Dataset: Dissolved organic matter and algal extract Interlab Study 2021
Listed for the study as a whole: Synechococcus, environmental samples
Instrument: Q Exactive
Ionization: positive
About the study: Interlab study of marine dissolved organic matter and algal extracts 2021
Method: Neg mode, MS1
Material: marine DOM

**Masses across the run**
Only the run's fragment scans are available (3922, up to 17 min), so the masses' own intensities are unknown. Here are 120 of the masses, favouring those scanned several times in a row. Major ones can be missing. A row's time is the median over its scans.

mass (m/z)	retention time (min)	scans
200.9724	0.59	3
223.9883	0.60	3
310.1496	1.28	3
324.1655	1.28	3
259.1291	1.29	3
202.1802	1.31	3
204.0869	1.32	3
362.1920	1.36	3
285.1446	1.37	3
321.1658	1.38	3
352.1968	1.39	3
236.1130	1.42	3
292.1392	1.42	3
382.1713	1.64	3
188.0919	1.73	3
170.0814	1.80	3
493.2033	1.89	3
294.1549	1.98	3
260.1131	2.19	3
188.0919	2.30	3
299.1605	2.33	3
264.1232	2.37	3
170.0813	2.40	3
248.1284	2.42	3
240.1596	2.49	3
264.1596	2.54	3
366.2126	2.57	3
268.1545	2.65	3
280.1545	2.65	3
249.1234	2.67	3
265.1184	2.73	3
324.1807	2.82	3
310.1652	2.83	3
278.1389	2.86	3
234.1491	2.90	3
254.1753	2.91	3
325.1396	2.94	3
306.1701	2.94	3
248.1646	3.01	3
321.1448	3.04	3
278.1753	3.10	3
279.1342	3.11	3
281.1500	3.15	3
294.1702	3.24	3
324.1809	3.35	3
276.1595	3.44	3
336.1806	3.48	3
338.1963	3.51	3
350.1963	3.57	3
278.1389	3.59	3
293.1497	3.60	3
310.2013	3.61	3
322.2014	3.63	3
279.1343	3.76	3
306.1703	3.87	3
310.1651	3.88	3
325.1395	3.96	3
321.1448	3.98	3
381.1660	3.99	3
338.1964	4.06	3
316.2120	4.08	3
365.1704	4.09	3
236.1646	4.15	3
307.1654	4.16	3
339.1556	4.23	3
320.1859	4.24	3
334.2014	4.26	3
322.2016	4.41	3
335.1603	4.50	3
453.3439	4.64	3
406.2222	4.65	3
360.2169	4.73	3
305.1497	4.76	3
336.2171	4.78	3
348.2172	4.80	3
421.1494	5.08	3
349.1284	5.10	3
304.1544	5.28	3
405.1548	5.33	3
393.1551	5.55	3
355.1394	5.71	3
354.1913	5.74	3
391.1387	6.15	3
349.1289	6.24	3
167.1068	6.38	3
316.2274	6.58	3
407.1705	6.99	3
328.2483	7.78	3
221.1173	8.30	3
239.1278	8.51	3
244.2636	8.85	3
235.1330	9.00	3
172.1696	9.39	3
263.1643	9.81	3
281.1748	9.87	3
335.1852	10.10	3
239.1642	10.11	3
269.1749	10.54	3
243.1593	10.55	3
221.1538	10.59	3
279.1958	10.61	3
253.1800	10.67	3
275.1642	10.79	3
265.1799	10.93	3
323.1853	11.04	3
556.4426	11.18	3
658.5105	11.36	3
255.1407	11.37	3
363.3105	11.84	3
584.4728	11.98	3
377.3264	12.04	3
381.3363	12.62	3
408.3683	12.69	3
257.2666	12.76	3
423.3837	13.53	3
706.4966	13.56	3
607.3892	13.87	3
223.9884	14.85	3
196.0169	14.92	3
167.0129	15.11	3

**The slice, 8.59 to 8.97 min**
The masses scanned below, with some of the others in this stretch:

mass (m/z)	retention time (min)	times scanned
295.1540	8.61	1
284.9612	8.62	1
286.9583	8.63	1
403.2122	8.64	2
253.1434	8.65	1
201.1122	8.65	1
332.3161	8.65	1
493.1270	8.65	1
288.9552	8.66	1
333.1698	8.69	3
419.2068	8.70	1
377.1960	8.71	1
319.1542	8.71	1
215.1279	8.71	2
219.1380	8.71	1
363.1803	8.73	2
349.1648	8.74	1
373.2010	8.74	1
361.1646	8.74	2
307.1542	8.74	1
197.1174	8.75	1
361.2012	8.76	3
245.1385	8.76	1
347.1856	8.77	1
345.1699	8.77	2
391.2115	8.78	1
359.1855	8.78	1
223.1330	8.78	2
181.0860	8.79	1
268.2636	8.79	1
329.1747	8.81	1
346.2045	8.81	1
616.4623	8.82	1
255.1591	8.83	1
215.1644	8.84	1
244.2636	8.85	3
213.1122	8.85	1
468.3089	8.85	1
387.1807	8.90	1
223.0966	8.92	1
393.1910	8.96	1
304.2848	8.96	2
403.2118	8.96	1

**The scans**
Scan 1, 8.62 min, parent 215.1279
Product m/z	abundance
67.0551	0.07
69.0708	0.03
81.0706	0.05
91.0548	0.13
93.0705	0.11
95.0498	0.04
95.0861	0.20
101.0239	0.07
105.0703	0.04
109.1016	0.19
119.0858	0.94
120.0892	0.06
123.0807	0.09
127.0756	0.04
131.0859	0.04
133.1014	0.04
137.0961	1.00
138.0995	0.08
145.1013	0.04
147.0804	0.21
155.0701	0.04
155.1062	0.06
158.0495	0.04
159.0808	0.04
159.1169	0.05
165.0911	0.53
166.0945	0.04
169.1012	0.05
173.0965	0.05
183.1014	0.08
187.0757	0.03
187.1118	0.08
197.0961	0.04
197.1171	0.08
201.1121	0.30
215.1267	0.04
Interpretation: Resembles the [M+H]+ spectrum of 10-Methoxy-10-oxodecanoic acid (COC(=O)CCCCCCCCC(=O)O, m/z 217.1434); the precursor differs by -H2. So [M+H]+ of C11H18O4. The scaffold is a hypothesis.
Annotated peaks:
  m/z 67.0551 C5H7+
  m/z 69.0708 C5H9+
  m/z 81.0706 C6H9+
  m/z 91.0548 C7H7+
  m/z 93.0705 C7H9+
  m/z 95.0498 C6H7O+
  m/z 95.0861 C7H11+
  m/z 105.0703 C8H9+
  m/z 109.1016 C8H13+
  m/z 119.0858 C9H11+
  m/z 131.0859 C10H11+
  m/z 137.0961 C9H13O+ (C2H6O3 lost)
  m/z 147.0804 C10H11O+
  m/z 165.0911 C10H13O2+
  m/z 183.1014 C10H15O3+ (CH4O lost)
  m/z 201.1121 C10H17O4+ (CH2 lost)
  m/z 215.1267 C11H19O4+ precursor

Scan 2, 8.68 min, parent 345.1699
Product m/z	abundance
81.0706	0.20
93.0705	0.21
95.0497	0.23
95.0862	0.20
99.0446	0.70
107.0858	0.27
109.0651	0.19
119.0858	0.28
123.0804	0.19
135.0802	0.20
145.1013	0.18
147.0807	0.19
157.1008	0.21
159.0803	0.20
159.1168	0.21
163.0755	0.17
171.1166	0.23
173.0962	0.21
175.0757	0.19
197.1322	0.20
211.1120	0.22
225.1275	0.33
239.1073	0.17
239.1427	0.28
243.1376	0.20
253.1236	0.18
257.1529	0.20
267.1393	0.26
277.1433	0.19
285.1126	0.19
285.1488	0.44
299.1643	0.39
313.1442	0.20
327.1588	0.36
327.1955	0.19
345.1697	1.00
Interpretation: Composition C20H25O5+; not identified further. Confidence 1.00.
Annotated peaks:
  m/z 81.0706 C6H9+
  m/z 93.0705 C7H9+
  m/z 95.0497 C6H7O+
  m/z 95.0862 C7H11+
  m/z 99.0446 C5H7O2+
  m/z 107.0858 C8H11+
  m/z 109.0651 C7H9O+
  m/z 119.0858 C9H11+
  m/z 135.0802 C9H11O+
  m/z 145.1013 C11H13+
  m/z 147.0807 C10H11O+
  m/z 157.1008 C12H13+
  m/z 159.0803 C11H11O+
  m/z 159.1168 C12H15+
  m/z 163.0755 C10H11O2+
  m/z 171.1166 C13H15+
  m/z 173.0962 C12H13O+
  m/z 175.0757 C11H11O2+
  m/z 197.1322 C15H17+
  m/z 211.1120 C15H15O+
  m/z 225.1275 C16H17O+
  m/z 239.1073 C16H15O2+
  m/z 253.1236 C17H17O2+ (C3H8O3 lost)
  m/z 267.1393 C18H19O2+ (C2H6O3 lost)
  m/z 285.1126 C17H17O4+ (C3H8O lost)
  m/z 285.1488 C18H21O3+ (C2H4O2 lost)
  m/z 299.1643 C19H23O3+ (CH2O2 lost)
  m/z 313.1442 C19H21O4+ (CH4O lost)
  m/z 345.1697 C20H25O5+ precursor

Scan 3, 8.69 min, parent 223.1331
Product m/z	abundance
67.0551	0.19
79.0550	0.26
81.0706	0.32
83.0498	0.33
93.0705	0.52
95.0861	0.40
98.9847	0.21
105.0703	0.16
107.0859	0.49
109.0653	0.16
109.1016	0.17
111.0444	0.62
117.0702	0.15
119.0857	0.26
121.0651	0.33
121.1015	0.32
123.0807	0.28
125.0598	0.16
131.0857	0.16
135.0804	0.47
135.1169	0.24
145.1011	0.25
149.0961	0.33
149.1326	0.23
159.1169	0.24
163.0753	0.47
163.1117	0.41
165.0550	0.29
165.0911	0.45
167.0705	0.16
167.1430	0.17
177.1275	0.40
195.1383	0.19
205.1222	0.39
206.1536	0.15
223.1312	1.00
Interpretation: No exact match. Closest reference: Eremofortin B, CC(C)=C1CC2(C)C(=CC1=O)C1OC1C(O)C2C ([M+H]+ 249.1485), shifted by -26.0157 (-C2H2). Likely C13H18O3, observed as [M+H]+. The link is tentative.
Annotated peaks:
  m/z 67.0551 C5H7+
  m/z 79.0550 C6H7+
  m/z 81.0706 C6H9+
  m/z 83.0498 C5H7O+
  m/z 93.0705 C7H9+
  m/z 95.0861 C7H11+
  m/z 105.0703 C8H9+
  m/z 107.0859 C8H11+
  m/z 109.0653 C7H9O+
  m/z 109.1016 C8H13+
  m/z 111.0444 C6H7O2+
  m/z 117.0702 C9H9+
  m/z 119.0857 C9H11+
  m/z 121.0651 C8H9O+
  m/z 125.0598 C7H9O2+ (C6H10O lost)
  m/z 131.0857 C10H11+ (C3H8O3 lost)
  m/z 135.0804 C9H11O+ (C4H8O2 lost)
  m/z 135.1169 C10H15+ (C3H4O3 lost)
  m/z 145.1011 C11H13+ (C2H6O3 lost)
  m/z 149.0961 C10H13O+ (C3H6O2 lost)
  m/z 149.1326 C11H17+ (C2H2O3 lost)
  m/z 159.1169 C12H15+ (CH2O2 + H2O lost)
  m/z 163.0753 C10H11O2+ (C3H8O lost)
  m/z 163.1117 C11H15O+ (C2H4O2 lost)
  m/z 165.0911 C10H13O2+ (C3H6O lost)
  m/z 167.0705 C9H11O3+ (C4H8 lost)
  m/z 177.1275 C12H17O+ (CH2O2 lost)
  m/z 195.1383 C12H19O2+ (CO lost)
  m/z 205.1222 C13H17O2+ (H2O lost)
  m/z 223.1312 C13H19O3+ precursor

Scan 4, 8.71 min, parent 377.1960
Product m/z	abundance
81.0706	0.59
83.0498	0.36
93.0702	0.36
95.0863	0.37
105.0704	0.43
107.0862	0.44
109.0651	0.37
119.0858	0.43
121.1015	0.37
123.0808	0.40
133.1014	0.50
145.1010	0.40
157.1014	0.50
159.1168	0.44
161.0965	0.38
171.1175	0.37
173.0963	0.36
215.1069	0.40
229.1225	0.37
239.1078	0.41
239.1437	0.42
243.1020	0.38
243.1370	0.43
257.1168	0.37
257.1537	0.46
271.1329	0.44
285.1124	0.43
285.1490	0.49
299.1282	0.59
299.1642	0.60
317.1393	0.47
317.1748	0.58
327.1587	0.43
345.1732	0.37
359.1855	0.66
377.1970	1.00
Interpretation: Composition C21H29O6+; not identified further. Confidence 1.00.
Annotated peaks:
  m/z 81.0706 C6H9+
  m/z 83.0498 C5H7O+
  m/z 93.0702 C7H9+
  m/z 95.0863 C7H11+
  m/z 105.0704 C8H9+
  m/z 107.0862 C8H11+
  m/z 109.0651 C7H9O+
  m/z 119.0858 C9H11+
  m/z 145.1010 C11H13+
  m/z 157.1014 C12H13+
  m/z 159.1168 C12H15+
  m/z 161.0965 C11H13O+
  m/z 171.1175 C13H15+
  m/z 173.0963 C12H13O+
  m/z 215.1069 C14H15O2+
  m/z 229.1225 C15H17O2+
  m/z 239.1437 C17H19O+
  m/z 243.1020 C15H15O3+
  m/z 257.1537 C17H21O2+
  m/z 271.1329 C17H19O3+
  m/z 285.1490 C18H21O3+ (C3H8O3 lost)
  m/z 299.1282 C18H19O4+
  m/z 299.1642 C19H23O3+ (C2H6O3 lost)
  m/z 317.1393 C18H21O5+ (C3H8O lost)
  m/z 317.1748 C19H25O4+ (C2H4O2 lost)
  m/z 359.1855 C21H27O5+ (H2O lost)
  m/z 377.1970 C21H29O6+ precursor

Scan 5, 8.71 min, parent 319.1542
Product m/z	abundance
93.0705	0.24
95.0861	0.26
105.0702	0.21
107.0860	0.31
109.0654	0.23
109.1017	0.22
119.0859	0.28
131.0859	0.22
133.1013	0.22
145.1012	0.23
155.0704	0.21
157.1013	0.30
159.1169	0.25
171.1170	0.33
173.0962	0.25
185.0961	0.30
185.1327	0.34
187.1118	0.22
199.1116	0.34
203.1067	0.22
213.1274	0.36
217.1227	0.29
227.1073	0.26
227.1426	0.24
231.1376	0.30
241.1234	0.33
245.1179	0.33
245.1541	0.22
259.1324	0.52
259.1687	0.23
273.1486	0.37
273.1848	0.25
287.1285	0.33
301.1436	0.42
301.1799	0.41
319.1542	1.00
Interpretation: Composition C18H23O5+; not identified further. Confidence 0.97.
Annotated peaks:
  m/z 93.0705 C7H9+
  m/z 95.0861 C7H11+
  m/z 105.0702 C8H9+
  m/z 107.0860 C8H11+
  m/z 109.0654 C7H9O+
  m/z 109.1017 C8H13+
  m/z 119.0859 C9H11+
  m/z 131.0859 C10H11+
  m/z 145.1012 C11H13+
  m/z 155.0704 C8H11O3+
  m/z 157.1013 C12H13+
  m/z 159.1169 C12H15+
  m/z 171.1170 C13H15+
  m/z 173.0962 C12H13O+
  m/z 185.0961 C13H13O+
  m/z 185.1327 C14H17+
  m/z 187.1118 C13H15O+
  m/z 199.1116 C14H15O+
  m/z 203.1067 C13H15O2+
  m/z 213.1274 C15H17O+
  m/z 217.1227 C14H17O2+
  m/z 227.1073 C15H15O2+ (C3H8O3 lost)
  m/z 241.1234 C16H17O2+ (C2H6O3 lost)
  m/z 245.1179 C15H17O3+ (C3H6O2 lost)
  m/z 245.1541 C16H21O2+ (C2H2O3 lost)
  m/z 273.1486 C17H21O3+ (CH2O2 lost)
  m/z 287.1285 C17H19O4+ (CH4O lost)
  m/z 301.1436 C18H21O4+ (H2O lost)
  m/z 319.1542 C18H23O5+ precursor

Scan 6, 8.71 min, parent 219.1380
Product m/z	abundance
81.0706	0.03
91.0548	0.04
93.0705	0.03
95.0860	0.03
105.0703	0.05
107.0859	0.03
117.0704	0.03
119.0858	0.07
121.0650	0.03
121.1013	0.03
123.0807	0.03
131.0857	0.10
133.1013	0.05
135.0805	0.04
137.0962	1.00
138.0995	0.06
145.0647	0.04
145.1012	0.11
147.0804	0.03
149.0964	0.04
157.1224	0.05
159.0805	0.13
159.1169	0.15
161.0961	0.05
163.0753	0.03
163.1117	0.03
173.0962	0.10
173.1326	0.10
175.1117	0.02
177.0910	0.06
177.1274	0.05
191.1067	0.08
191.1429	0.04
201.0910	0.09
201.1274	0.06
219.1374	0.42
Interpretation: Composition C14H19O2+; not identified further. Confidence 1.00.
Annotated peaks:
  m/z 105.0703 C8H9+
  m/z 119.0858 C9H11+
  m/z 131.0857 C10H11+ (C4H8O2 lost)
  m/z 135.0805 C9H11O+ (C5H8O lost)
  m/z 137.0962 C9H13O+ (C5H6O lost)
  m/z 145.1012 C11H13+ (C3H6O2 lost)
  m/z 159.0805 C11H11O+ (C3H8O lost)
  m/z 159.1169 C12H15+ (C2H4O2 lost)
  m/z 161.0961 C11H13O+ (C3H6O lost)
  m/z 173.0962 C12H13O+ (C2H6O lost)
  m/z 173.1326 C13H17+ (CH2O2 lost)
  m/z 177.0910 C11H13O2+ (C3H6 lost)
  m/z 177.1274 C12H17O+ (C2H2O lost)
  m/z 191.1067 C12H15O2+ (C2H4 lost)
  m/z 191.1429 C13H19O+ (CO lost)
  m/z 201.1274 C14H17O+ (H2O lost)
  m/z 219.1374 C14H19O2+ precursor

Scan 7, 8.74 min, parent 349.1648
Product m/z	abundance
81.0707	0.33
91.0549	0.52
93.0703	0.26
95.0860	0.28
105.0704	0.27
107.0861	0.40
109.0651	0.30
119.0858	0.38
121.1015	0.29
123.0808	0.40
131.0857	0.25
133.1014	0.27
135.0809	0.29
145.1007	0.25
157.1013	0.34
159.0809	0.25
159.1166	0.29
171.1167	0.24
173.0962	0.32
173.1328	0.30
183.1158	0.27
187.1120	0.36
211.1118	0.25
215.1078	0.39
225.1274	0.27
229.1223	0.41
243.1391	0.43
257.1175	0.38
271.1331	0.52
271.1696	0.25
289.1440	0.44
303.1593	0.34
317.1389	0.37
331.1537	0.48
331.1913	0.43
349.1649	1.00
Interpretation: Composition C19H25O6+; not identified further. Confidence 1.00.
Annotated peaks:
  m/z 81.0707 C6H9+
  m/z 91.0549 C7H7+
  m/z 93.0703 C7H9+
  m/z 95.0860 C7H11+
  m/z 105.0704 C8H9+
  m/z 107.0861 C8H11+
  m/z 109.0651 C7H9O+
  m/z 119.0858 C9H11+
  m/z 131.0857 C10H11+
  m/z 135.0809 C9H11O+
  m/z 145.1007 C11H13+
  m/z 157.1013 C12H13+
  m/z 159.0809 C11H11O+
  m/z 159.1166 C12H15+
  m/z 171.1167 C13H15+
  m/z 173.0962 C12H13O+
  m/z 173.1328 C13H17+
  m/z 187.1120 C13H15O+
  m/z 211.1118 C15H15O+
  m/z 215.1078 C14H15O2+
  m/z 225.1274 C16H17O+
  m/z 229.1223 C15H17O2+
  m/z 243.1391 C16H19O2+
  m/z 257.1175 C16H17O3+ (C3H8O3 lost)
  m/z 271.1331 C17H19O3+ (C2H6O3 lost)
  m/z 271.1696 C18H23O2+ (CH2O4 lost)
  m/z 289.1440 C17H21O4+ (C2H4O2 lost)
  m/z 303.1593 C18H23O4+ (CH2O2 lost)
  m/z 317.1389 C18H21O5+ (CH4O lost)
  m/z 349.1649 C19H25O6+ precursor

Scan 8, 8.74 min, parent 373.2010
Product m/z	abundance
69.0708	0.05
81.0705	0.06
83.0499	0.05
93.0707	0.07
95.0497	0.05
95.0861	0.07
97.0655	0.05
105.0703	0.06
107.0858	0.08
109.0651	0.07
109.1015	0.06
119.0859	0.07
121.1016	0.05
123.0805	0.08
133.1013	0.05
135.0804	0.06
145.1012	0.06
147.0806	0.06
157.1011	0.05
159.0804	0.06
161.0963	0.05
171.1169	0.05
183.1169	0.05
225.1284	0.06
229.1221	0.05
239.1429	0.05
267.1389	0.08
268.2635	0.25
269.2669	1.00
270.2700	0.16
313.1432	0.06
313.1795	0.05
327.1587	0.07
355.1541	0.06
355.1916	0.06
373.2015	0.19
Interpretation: Best ion formula, uncertain: C22H29O5+. Some main peaks are unassigned, so the spectrum may be mixed.

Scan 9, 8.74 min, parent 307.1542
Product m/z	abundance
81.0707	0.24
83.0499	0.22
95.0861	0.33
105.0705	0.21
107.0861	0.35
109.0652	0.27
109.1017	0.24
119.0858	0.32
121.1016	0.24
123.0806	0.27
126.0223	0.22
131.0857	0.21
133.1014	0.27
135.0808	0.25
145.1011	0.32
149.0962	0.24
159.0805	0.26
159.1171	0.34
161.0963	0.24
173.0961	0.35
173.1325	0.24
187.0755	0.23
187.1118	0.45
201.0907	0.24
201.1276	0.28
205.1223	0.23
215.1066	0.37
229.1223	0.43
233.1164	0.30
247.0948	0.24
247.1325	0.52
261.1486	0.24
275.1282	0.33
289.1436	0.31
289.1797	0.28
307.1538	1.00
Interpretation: Composition C17H23O5+; not identified further. Confidence 1.00.
Annotated peaks:
  m/z 81.0707 C6H9+
  m/z 83.0499 C5H7O+
  m/z 95.0861 C7H11+
  m/z 105.0705 C8H9+
  m/z 107.0861 C8H11+
  m/z 109.0652 C7H9O+
  m/z 109.1017 C8H13+
  m/z 119.0858 C9H11+
  m/z 131.0857 C10H11+
  m/z 135.0808 C9H11O+
  m/z 145.1011 C11H13+
  m/z 149.0962 C10H13O+
  m/z 159.0805 C11H11O+
  m/z 159.1171 C12H15+
  m/z 161.0963 C11H13O+
  m/z 173.0961 C12H13O+
  m/z 173.1325 C13H17+
  m/z 187.0755 C12H11O2+
  m/z 187.1118 C13H15O+
  m/z 201.0907 C13H13O2+
  m/z 201.1276 C14H17O+
  m/z 205.1223 C13H17O2+
  m/z 215.1066 C14H15O2+ (C3H8O3 lost)
  m/z 229.1223 C15H17O2+ (C2H6O3 lost)
  m/z 261.1486 C16H21O3+ (CH2O2 lost)
  m/z 275.1282 C16H19O4+ (CH4O lost)
  m/z 289.1436 C17H21O4+ (H2O lost)
  m/z 307.1538 C17H23O5+ precursor

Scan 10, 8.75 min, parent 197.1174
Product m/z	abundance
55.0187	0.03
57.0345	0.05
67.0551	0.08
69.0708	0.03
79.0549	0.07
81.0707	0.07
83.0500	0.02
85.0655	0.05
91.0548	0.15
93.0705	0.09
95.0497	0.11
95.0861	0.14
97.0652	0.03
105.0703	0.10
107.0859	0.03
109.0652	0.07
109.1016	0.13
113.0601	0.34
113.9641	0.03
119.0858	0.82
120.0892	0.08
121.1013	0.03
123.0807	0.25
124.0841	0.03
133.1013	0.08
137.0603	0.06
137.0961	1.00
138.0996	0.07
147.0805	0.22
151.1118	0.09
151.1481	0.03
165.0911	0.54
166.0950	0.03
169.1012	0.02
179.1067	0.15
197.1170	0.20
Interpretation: Composition C11H17O3+; not identified further. Confidence 1.00.
Annotated peaks:
  m/z 57.0345 C3H5O+
  m/z 67.0551 C5H7+
  m/z 79.0549 C6H7+
  m/z 81.0707 C6H9+
  m/z 85.0655 C5H9O+
  m/z 91.0548 C7H7+
  m/z 93.0705 C7H9+
  m/z 95.0497 C6H7O+
  m/z 95.0861 C7H11+
  m/z 105.0703 C8H9+ (C3H8O3 lost)
  m/z 109.0652 C7H9O+ (C4H8O2 lost)
  m/z 109.1016 C8H13+ (C3H4O3 lost)
  m/z 113.0601 C6H9O2+ (C5H8O lost)
  m/z 119.0858 C9H11+ (C2H6O3 lost)
  m/z 137.0603 C8H9O2+ (C3H8O lost)
  m/z 137.0961 C9H13O+ (C2H4O2 lost)
  m/z 147.0805 C10H11O+
  m/z 151.1118 C10H15O+ (CH2O2 lost)
  m/z 165.0911 C10H13O2+ (CH4O lost)
  m/z 179.1067 C11H15O2+ (H2O lost)
  m/z 197.1170 C11H17O3+ precursor

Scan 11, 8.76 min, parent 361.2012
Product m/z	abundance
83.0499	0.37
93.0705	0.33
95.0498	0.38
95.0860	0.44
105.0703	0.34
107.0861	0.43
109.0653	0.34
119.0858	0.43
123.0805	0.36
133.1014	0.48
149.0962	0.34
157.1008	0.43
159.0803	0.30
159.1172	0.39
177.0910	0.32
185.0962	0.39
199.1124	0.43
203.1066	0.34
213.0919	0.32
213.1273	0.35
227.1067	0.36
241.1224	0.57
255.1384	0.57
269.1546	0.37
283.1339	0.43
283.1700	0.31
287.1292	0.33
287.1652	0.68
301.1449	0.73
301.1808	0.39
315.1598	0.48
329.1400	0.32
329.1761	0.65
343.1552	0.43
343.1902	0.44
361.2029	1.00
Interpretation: Composition C21H29O5+; not identified further. Confidence 0.99.
Annotated peaks:
  m/z 83.0499 C5H7O+
  m/z 93.0705 C7H9+
  m/z 95.0498 C6H7O+
  m/z 95.0860 C7H11+
  m/z 105.0703 C8H9+
  m/z 107.0861 C8H11+
  m/z 109.0653 C7H9O+
  m/z 119.0858 C9H11+
  m/z 149.0962 C10H13O+
  m/z 157.1008 C12H13+
  m/z 159.0803 C11H11O+
  m/z 159.1172 C12H15+
  m/z 177.0910 C11H13O2+
  m/z 185.0962 C13H13O+
  m/z 199.1124 C14H15O+
  m/z 203.1066 C13H15O2+
  m/z 213.0919 C14H13O2+
  m/z 213.1273 C15H17O+
  m/z 227.1067 C15H15O2+
  m/z 241.1224 C16H17O2+
  m/z 255.1384 C17H19O2+
  m/z 269.1546 C18H21O2+ (C3H8O3 lost)
  m/z 283.1339 C18H19O3+
  m/z 283.1700 C19H23O2+ (C2H6O3 lost)
  m/z 287.1292 C17H19O4+ (C4H10O lost)
  m/z 287.1652 C18H23O3+ (C3H6O2 lost)
  m/z 301.1449 C18H21O4+ (C3H8O lost)
  m/z 301.1808 C19H25O3+ (C2H4O2 lost)
  m/z 315.1598 C19H23O4+ (C2H6O lost)
  m/z 329.1761 C20H25O4+ (CH4O lost)
  m/z 361.2029 C21H29O5+ precursor

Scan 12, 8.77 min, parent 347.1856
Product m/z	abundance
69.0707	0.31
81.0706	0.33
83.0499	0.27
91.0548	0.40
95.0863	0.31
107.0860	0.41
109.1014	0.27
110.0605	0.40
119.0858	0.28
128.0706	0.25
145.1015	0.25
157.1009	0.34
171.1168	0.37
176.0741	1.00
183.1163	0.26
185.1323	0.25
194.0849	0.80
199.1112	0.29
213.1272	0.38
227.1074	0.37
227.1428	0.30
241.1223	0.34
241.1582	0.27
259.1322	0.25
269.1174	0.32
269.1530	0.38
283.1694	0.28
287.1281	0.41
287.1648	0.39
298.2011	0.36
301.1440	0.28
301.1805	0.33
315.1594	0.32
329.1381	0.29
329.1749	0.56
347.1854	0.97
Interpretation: Composition C20H27O5+; not identified further. Confidence 1.00.
Annotated peaks:
  m/z 69.0707 C5H9+
  m/z 81.0706 C6H9+
  m/z 83.0499 C5H7O+
  m/z 91.0548 C7H7+
  m/z 95.0863 C7H11+
  m/z 107.0860 C8H11+
  m/z 109.1014 C8H13+
  m/z 119.0858 C9H11+
  m/z 145.1015 C11H13+
  m/z 157.1009 C12H13+
  m/z 171.1168 C13H15+
  m/z 185.1323 C14H17+
  m/z 213.1272 C15H17O+
  m/z 227.1074 C15H15O2+
  m/z 227.1428 C16H19O+
  m/z 241.1223 C16H17O2+
  m/z 269.1174 C17H17O3+
  m/z 283.1694 C19H23O2+ (CH2O2 + H2O lost)
  m/z 287.1281 C17H19O4+ (C3H8O lost)
  m/z 287.1648 C18H23O3+ (C2H4O2 lost)
  m/z 301.1440 C18H21O4+ (C2H6O lost)
  m/z 301.1805 C19H25O3+ (CH2O2 lost)
  m/z 315.1594 C19H23O4+ (CH4O lost)
  m/z 329.1749 C20H25O4+ (H2O lost)
  m/z 347.1854 C20H27O5+ precursor

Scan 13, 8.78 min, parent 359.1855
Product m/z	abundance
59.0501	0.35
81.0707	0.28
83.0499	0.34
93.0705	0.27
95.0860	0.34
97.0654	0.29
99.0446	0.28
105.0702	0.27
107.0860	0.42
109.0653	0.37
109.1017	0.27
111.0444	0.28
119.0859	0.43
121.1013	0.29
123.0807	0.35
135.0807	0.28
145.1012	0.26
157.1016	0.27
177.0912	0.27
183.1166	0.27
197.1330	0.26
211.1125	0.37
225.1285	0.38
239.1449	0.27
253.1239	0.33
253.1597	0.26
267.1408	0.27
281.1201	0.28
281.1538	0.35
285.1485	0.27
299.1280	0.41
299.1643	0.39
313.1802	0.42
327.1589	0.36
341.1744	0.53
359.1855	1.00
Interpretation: Composition C21H27O5+; not identified further. Confidence 0.99.
Annotated peaks:
  m/z 59.0501 C3H7O+
  m/z 81.0707 C6H9+
  m/z 83.0499 C5H7O+
  m/z 93.0705 C7H9+
  m/z 95.0860 C7H11+
  m/z 97.0654 C6H9O+
  m/z 99.0446 C5H7O2+
  m/z 105.0702 C8H9+
  m/z 107.0860 C8H11+
  m/z 109.0653 C7H9O+
  m/z 109.1017 C8H13+
  m/z 111.0444 C6H7O2+
  m/z 119.0859 C9H11+
  m/z 135.0807 C9H11O+
  m/z 145.1012 C11H13+
  m/z 157.1016 C12H13+
  m/z 177.0912 C11H13O2+
  m/z 183.1166 C14H15+
  m/z 197.1330 C15H17+
  m/z 211.1125 C15H15O+
  m/z 225.1285 C16H17O+
  m/z 253.1239 C17H17O2+
  m/z 253.1597 C18H21O+
  m/z 281.1538 C19H21O2+ (C2H6O3 lost)
  m/z 285.1485 C18H21O3+ (C3H6O2 lost)
  m/z 299.1280 C18H19O4+ (C3H8O lost)
  m/z 299.1643 C19H23O3+ (C2H4O2 lost)
  m/z 313.1802 C20H25O3+ (CH2O2 lost)
  m/z 359.1855 C21H27O5+ precursor
Chance of each structure:
  0.08 COC1C23OC2CC2C4=C(CCC2(C)C3=CC2OC21C(C)C)C(=O)OC4 as [M+H]+
  0.05 picrasin B, COC1=C(C)C2CC(=O)OC3CC4C(C)CC(O)C(=O)C4(C)C(C1=O)C32C as [M+H-H2O]+
  0.87 something else

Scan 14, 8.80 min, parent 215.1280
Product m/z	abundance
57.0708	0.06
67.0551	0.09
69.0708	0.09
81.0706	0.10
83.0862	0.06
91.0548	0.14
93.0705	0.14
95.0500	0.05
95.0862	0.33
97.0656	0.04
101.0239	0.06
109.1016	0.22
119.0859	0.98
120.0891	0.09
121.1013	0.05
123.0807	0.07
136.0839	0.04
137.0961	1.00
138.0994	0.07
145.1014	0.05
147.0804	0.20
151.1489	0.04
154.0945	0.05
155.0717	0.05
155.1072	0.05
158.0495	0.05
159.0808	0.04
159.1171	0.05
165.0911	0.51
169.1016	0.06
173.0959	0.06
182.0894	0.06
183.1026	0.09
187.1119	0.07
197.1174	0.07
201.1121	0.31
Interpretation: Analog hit: 10-Methoxy-10-oxodecanoic acid | COC(=O)CCCCCCCCC(=O)O | [M+H]+ | delta -2.0157 | -H2. So [M+H]+ of C11H18O4. The scaffold is a hypothesis.
Annotated peaks:
  m/z 57.0708 C4H9+
  m/z 67.0551 C5H7+
  m/z 69.0708 C5H9+
  m/z 81.0706 C6H9+
  m/z 83.0862 C6H11+
  m/z 91.0548 C7H7+
  m/z 93.0705 C7H9+
  m/z 95.0500 C6H7O+
  m/z 95.0862 C7H11+
  m/z 97.0656 C6H9O+
  m/z 109.1016 C8H13+
  m/z 119.0859 C9H11+
  m/z 137.0961 C9H13O+ (C2H6O3 lost)
  m/z 147.0804 C10H11O+
  m/z 165.0911 C10H13O2+
  m/z 183.1026 C10H15O3+ (CH4O lost)
  m/z 201.1121 C10H17O4+ (CH2 lost)

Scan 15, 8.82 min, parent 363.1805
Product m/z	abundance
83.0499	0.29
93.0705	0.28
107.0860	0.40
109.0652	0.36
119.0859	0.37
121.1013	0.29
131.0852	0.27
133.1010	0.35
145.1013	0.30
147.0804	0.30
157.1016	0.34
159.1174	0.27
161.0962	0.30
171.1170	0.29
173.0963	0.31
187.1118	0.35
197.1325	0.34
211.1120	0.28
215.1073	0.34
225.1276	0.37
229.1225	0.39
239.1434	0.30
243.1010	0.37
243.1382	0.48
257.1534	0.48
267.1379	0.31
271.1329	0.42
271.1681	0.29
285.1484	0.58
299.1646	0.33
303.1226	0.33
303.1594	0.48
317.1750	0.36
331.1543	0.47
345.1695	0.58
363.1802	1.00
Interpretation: Ion C20H27O6+, likely [M+H]+ of C20H26O6; structure open. Confidence 0.87.
Annotated peaks:
  m/z 83.0499 C5H7O+
  m/z 93.0705 C7H9+
  m/z 107.0860 C8H11+
  m/z 109.0652 C7H9O+
  m/z 119.0859 C9H11+
  m/z 131.0852 C10H11+
  m/z 145.1013 C11H13+
  m/z 147.0804 C10H11O+
  m/z 157.1016 C12H13+
  m/z 159.1174 C12H15+
  m/z 161.0962 C11H13O+
  m/z 171.1170 C13H15+
  m/z 173.0963 C12H13O+
  m/z 187.1118 C13H15O+
  m/z 197.1325 C15H17+
  m/z 211.1120 C15H15O+
  m/z 215.1073 C14H15O2+
  m/z 225.1276 C16H17O+
  m/z 229.1225 C15H17O2+
  m/z 239.1434 C17H19O+
  m/z 243.1382 C16H19O2+
  m/z 267.1379 C18H19O2+
  m/z 271.1329 C17H19O3+ (C3H8O3 lost)
  m/z 285.1484 C18H21O3+ (C2H6O3 lost)
  m/z 299.1646 C19H23O3+ (CH2O2 + H2O lost)
  m/z 303.1226 C17H19O5+ (C3H8O lost)
  m/z 303.1594 C18H23O4+ (C2H4O2 lost)
  m/z 317.1750 C19H25O4+ (CH2O2 lost)
  m/z 331.1543 C19H23O5+ (CH4O lost)
  m/z 345.1695 C20H25O5+ (H2O lost)
  m/z 363.1802 C20H27O6+ precursor

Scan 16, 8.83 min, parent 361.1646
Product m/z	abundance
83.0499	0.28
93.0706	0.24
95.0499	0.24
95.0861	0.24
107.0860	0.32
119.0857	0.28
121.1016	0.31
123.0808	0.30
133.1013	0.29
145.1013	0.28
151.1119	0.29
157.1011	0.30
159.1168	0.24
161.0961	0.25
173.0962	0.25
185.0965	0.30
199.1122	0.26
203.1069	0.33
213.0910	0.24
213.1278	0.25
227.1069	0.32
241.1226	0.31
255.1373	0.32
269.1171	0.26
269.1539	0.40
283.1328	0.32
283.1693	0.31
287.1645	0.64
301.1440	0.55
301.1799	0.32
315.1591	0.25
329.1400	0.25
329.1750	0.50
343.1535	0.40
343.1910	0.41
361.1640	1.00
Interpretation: Composition C20H25O6+; not identified further. Confidence 1.00.
Annotated peaks:
  m/z 83.0499 C5H7O+
  m/z 93.0706 C7H9+
  m/z 95.0499 C6H7O+
  m/z 95.0861 C7H11+
  m/z 107.0860 C8H11+
  m/z 119.0857 C9H11+
  m/z 145.1013 C11H13+
  m/z 151.1119 C10H15O+
  m/z 157.1011 C12H13+
  m/z 159.1168 C12H15+
  m/z 161.0961 C11H13O+
  m/z 173.0962 C12H13O+
  m/z 185.0965 C13H13O+
  m/z 199.1122 C14H15O+
  m/z 203.1069 C13H15O2+
  m/z 213.0910 C14H13O2+
  m/z 213.1278 C15H17O+
  m/z 227.1069 C15H15O2+
  m/z 241.1226 C16H17O2+
  m/z 269.1171 C17H17O3+ (C3H8O3 lost)
  m/z 269.1539 C18H21O2+ (C2H4O4 lost)
  m/z 283.1328 C18H19O3+ (C2H6O3 lost)
  m/z 283.1693 C19H23O2+ (CH2O4 lost)
  m/z 287.1645 C18H23O3+ (C2H2O3 lost)
  m/z 301.1440 C18H21O4+ (C2H4O2 lost)
  m/z 315.1591 C19H23O4+ (CH2O2 lost)
  m/z 329.1400 C19H21O5+ (CH4O lost)
  m/z 361.1640 C20H25O6+ precursor

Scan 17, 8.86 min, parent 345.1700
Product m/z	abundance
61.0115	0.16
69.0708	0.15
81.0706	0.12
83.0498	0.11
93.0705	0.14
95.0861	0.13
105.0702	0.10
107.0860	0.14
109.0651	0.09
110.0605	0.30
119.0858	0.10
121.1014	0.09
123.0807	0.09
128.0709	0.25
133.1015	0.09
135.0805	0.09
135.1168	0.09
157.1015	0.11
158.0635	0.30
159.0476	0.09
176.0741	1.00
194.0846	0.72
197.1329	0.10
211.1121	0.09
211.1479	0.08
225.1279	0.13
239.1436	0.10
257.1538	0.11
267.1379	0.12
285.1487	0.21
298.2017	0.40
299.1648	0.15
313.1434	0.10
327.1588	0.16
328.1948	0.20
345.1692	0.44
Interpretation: Composition C20H25O5+; not identified further. Some main peaks are unassigned, so the spectrum may be mixed.

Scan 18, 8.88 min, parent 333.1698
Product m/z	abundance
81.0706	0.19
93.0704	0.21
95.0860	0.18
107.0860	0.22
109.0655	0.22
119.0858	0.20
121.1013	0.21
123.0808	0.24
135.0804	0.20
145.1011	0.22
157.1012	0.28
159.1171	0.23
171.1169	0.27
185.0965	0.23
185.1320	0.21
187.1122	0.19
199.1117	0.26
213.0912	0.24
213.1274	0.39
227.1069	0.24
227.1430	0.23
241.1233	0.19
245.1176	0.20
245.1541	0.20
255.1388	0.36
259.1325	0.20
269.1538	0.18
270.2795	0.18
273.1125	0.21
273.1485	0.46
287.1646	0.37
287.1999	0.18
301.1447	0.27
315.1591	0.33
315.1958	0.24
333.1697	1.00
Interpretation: Composition C19H25O5+; not identified further. Confidence 1.00.
Annotated peaks:
  m/z 81.0706 C6H9+
  m/z 93.0704 C7H9+
  m/z 95.0860 C7H11+
  m/z 107.0860 C8H11+
  m/z 109.0655 C7H9O+
  m/z 119.0858 C9H11+
  m/z 135.0804 C9H11O+
  m/z 145.1011 C11H13+
  m/z 157.1012 C12H13+
  m/z 159.1171 C12H15+
  m/z 171.1169 C13H15+
  m/z 185.0965 C13H13O+
  m/z 187.1122 C13H15O+
  m/z 199.1117 C14H15O+
  m/z 213.0912 C14H13O2+
  m/z 213.1274 C15H17O+
  m/z 227.1069 C15H15O2+
  m/z 227.1430 C16H19O+
  m/z 241.1233 C16H17O2+ (C3H8O3 lost)
  m/z 245.1176 C15H17O3+ (C4H8O2 lost)
  m/z 245.1541 C16H21O2+ (C3H4O3 lost)
  m/z 255.1388 C17H19O2+ (C2H6O3 lost)
  m/z 269.1538 C18H21O2+ (CH2O2 + H2O lost)
  m/z 273.1125 C16H17O4+ (C3H8O lost)
  m/z 273.1485 C17H21O3+ (C2H4O2 lost)
  m/z 287.1646 C18H23O3+ (CH2O2 lost)
  m/z 301.1447 C18H21O4+ (CH4O lost)
  m/z 315.1591 C19H23O4+ (H2O lost)
  m/z 333.1697 C19H25O5+ precursor

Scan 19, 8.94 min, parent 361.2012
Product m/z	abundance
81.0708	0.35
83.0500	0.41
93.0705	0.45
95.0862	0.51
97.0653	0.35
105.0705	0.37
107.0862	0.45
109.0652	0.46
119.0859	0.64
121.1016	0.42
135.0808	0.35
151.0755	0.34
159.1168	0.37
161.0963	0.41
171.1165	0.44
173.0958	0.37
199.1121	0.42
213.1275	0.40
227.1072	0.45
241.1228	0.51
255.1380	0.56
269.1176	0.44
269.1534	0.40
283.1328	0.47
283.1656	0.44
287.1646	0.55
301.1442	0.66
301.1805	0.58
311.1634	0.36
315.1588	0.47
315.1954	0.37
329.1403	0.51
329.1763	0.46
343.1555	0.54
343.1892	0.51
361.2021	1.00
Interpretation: Composition C21H29O5+; not identified further. Confidence 1.00.
Annotated peaks:
  m/z 81.0708 C6H9+
  m/z 83.0500 C5H7O+
  m/z 93.0705 C7H9+
  m/z 95.0862 C7H11+
  m/z 97.0653 C6H9O+
  m/z 105.0705 C8H9+
  m/z 107.0862 C8H11+
  m/z 109.0652 C7H9O+
  m/z 119.0859 C9H11+
  m/z 135.0808 C9H11O+
  m/z 151.0755 C9H11O2+
  m/z 159.1168 C12H15+
  m/z 161.0963 C11H13O+
  m/z 171.1165 C13H15+
  m/z 173.0958 C12H13O+
  m/z 199.1121 C14H15O+
  m/z 213.1275 C15H17O+
  m/z 227.1072 C15H15O2+
  m/z 241.1228 C16H17O2+
  m/z 255.1380 C17H19O2+
  m/z 283.1328 C18H19O3+
  m/z 287.1646 C18H23O3+ (C3H6O2 lost)
  m/z 301.1442 C18H21O4+ (C3H8O lost)
  m/z 301.1805 C19H25O3+ (C2H4O2 lost)
  m/z 315.1954 C20H27O3+ (CH2O2 lost)
  m/z 329.1763 C20H25O4+ (CH4O lost)
  m/z 361.2021 C21H29O5+ precursor

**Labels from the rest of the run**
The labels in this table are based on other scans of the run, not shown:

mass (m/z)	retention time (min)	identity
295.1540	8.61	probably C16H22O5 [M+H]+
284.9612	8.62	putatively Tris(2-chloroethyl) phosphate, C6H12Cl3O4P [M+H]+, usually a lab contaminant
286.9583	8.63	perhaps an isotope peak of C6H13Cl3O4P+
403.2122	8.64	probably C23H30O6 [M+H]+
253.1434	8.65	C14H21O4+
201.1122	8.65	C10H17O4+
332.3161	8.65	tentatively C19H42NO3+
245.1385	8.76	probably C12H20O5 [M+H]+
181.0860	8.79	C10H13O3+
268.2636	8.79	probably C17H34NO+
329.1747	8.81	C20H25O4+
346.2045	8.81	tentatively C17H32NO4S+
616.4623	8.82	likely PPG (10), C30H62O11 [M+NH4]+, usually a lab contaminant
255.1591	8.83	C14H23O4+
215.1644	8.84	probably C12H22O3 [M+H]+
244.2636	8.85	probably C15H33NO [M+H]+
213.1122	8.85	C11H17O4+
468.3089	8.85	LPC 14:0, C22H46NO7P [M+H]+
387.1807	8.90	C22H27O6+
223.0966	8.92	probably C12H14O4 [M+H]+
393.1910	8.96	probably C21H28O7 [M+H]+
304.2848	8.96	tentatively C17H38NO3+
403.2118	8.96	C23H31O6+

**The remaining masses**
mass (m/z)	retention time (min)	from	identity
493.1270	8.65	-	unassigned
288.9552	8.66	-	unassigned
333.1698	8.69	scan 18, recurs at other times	C19H25O5+ (perhaps background, or a peak's tail)
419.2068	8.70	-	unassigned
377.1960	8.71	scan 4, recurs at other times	C21H29O6+ (perhaps background, or a peak's tail)
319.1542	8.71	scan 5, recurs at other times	C18H23O5+ (perhaps background, or a peak's tail)
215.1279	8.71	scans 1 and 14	probably C11H18O4 [M+H]+
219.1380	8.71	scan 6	C14H19O2+
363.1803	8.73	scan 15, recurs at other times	probably C20H26O6 [M+H]+ (perhaps background, or a peak's tail)
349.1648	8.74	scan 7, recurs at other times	C19H25O6+ (perhaps background, or a peak's tail)
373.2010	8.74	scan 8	tentatively C22H29O5+ (the spectrum may be mixed)
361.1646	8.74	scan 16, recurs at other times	C20H25O6+ (perhaps background, or a peak's tail)
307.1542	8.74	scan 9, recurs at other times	C17H23O5+ (perhaps background, or a peak's tail)
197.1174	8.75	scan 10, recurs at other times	C11H17O3+ (perhaps background, or a peak's tail)
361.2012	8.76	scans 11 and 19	C21H29O5+
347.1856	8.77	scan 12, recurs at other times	C20H27O5+ (perhaps background, or a peak's tail)
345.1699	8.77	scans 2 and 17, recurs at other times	C20H25O5+ (perhaps background, or a peak's tail)
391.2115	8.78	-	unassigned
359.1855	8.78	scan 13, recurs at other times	C21H27O5+ (perhaps background, or a peak's tail)
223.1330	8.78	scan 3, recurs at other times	probably C13H18O3 [M+H]+ (perhaps background, or a peak's tail)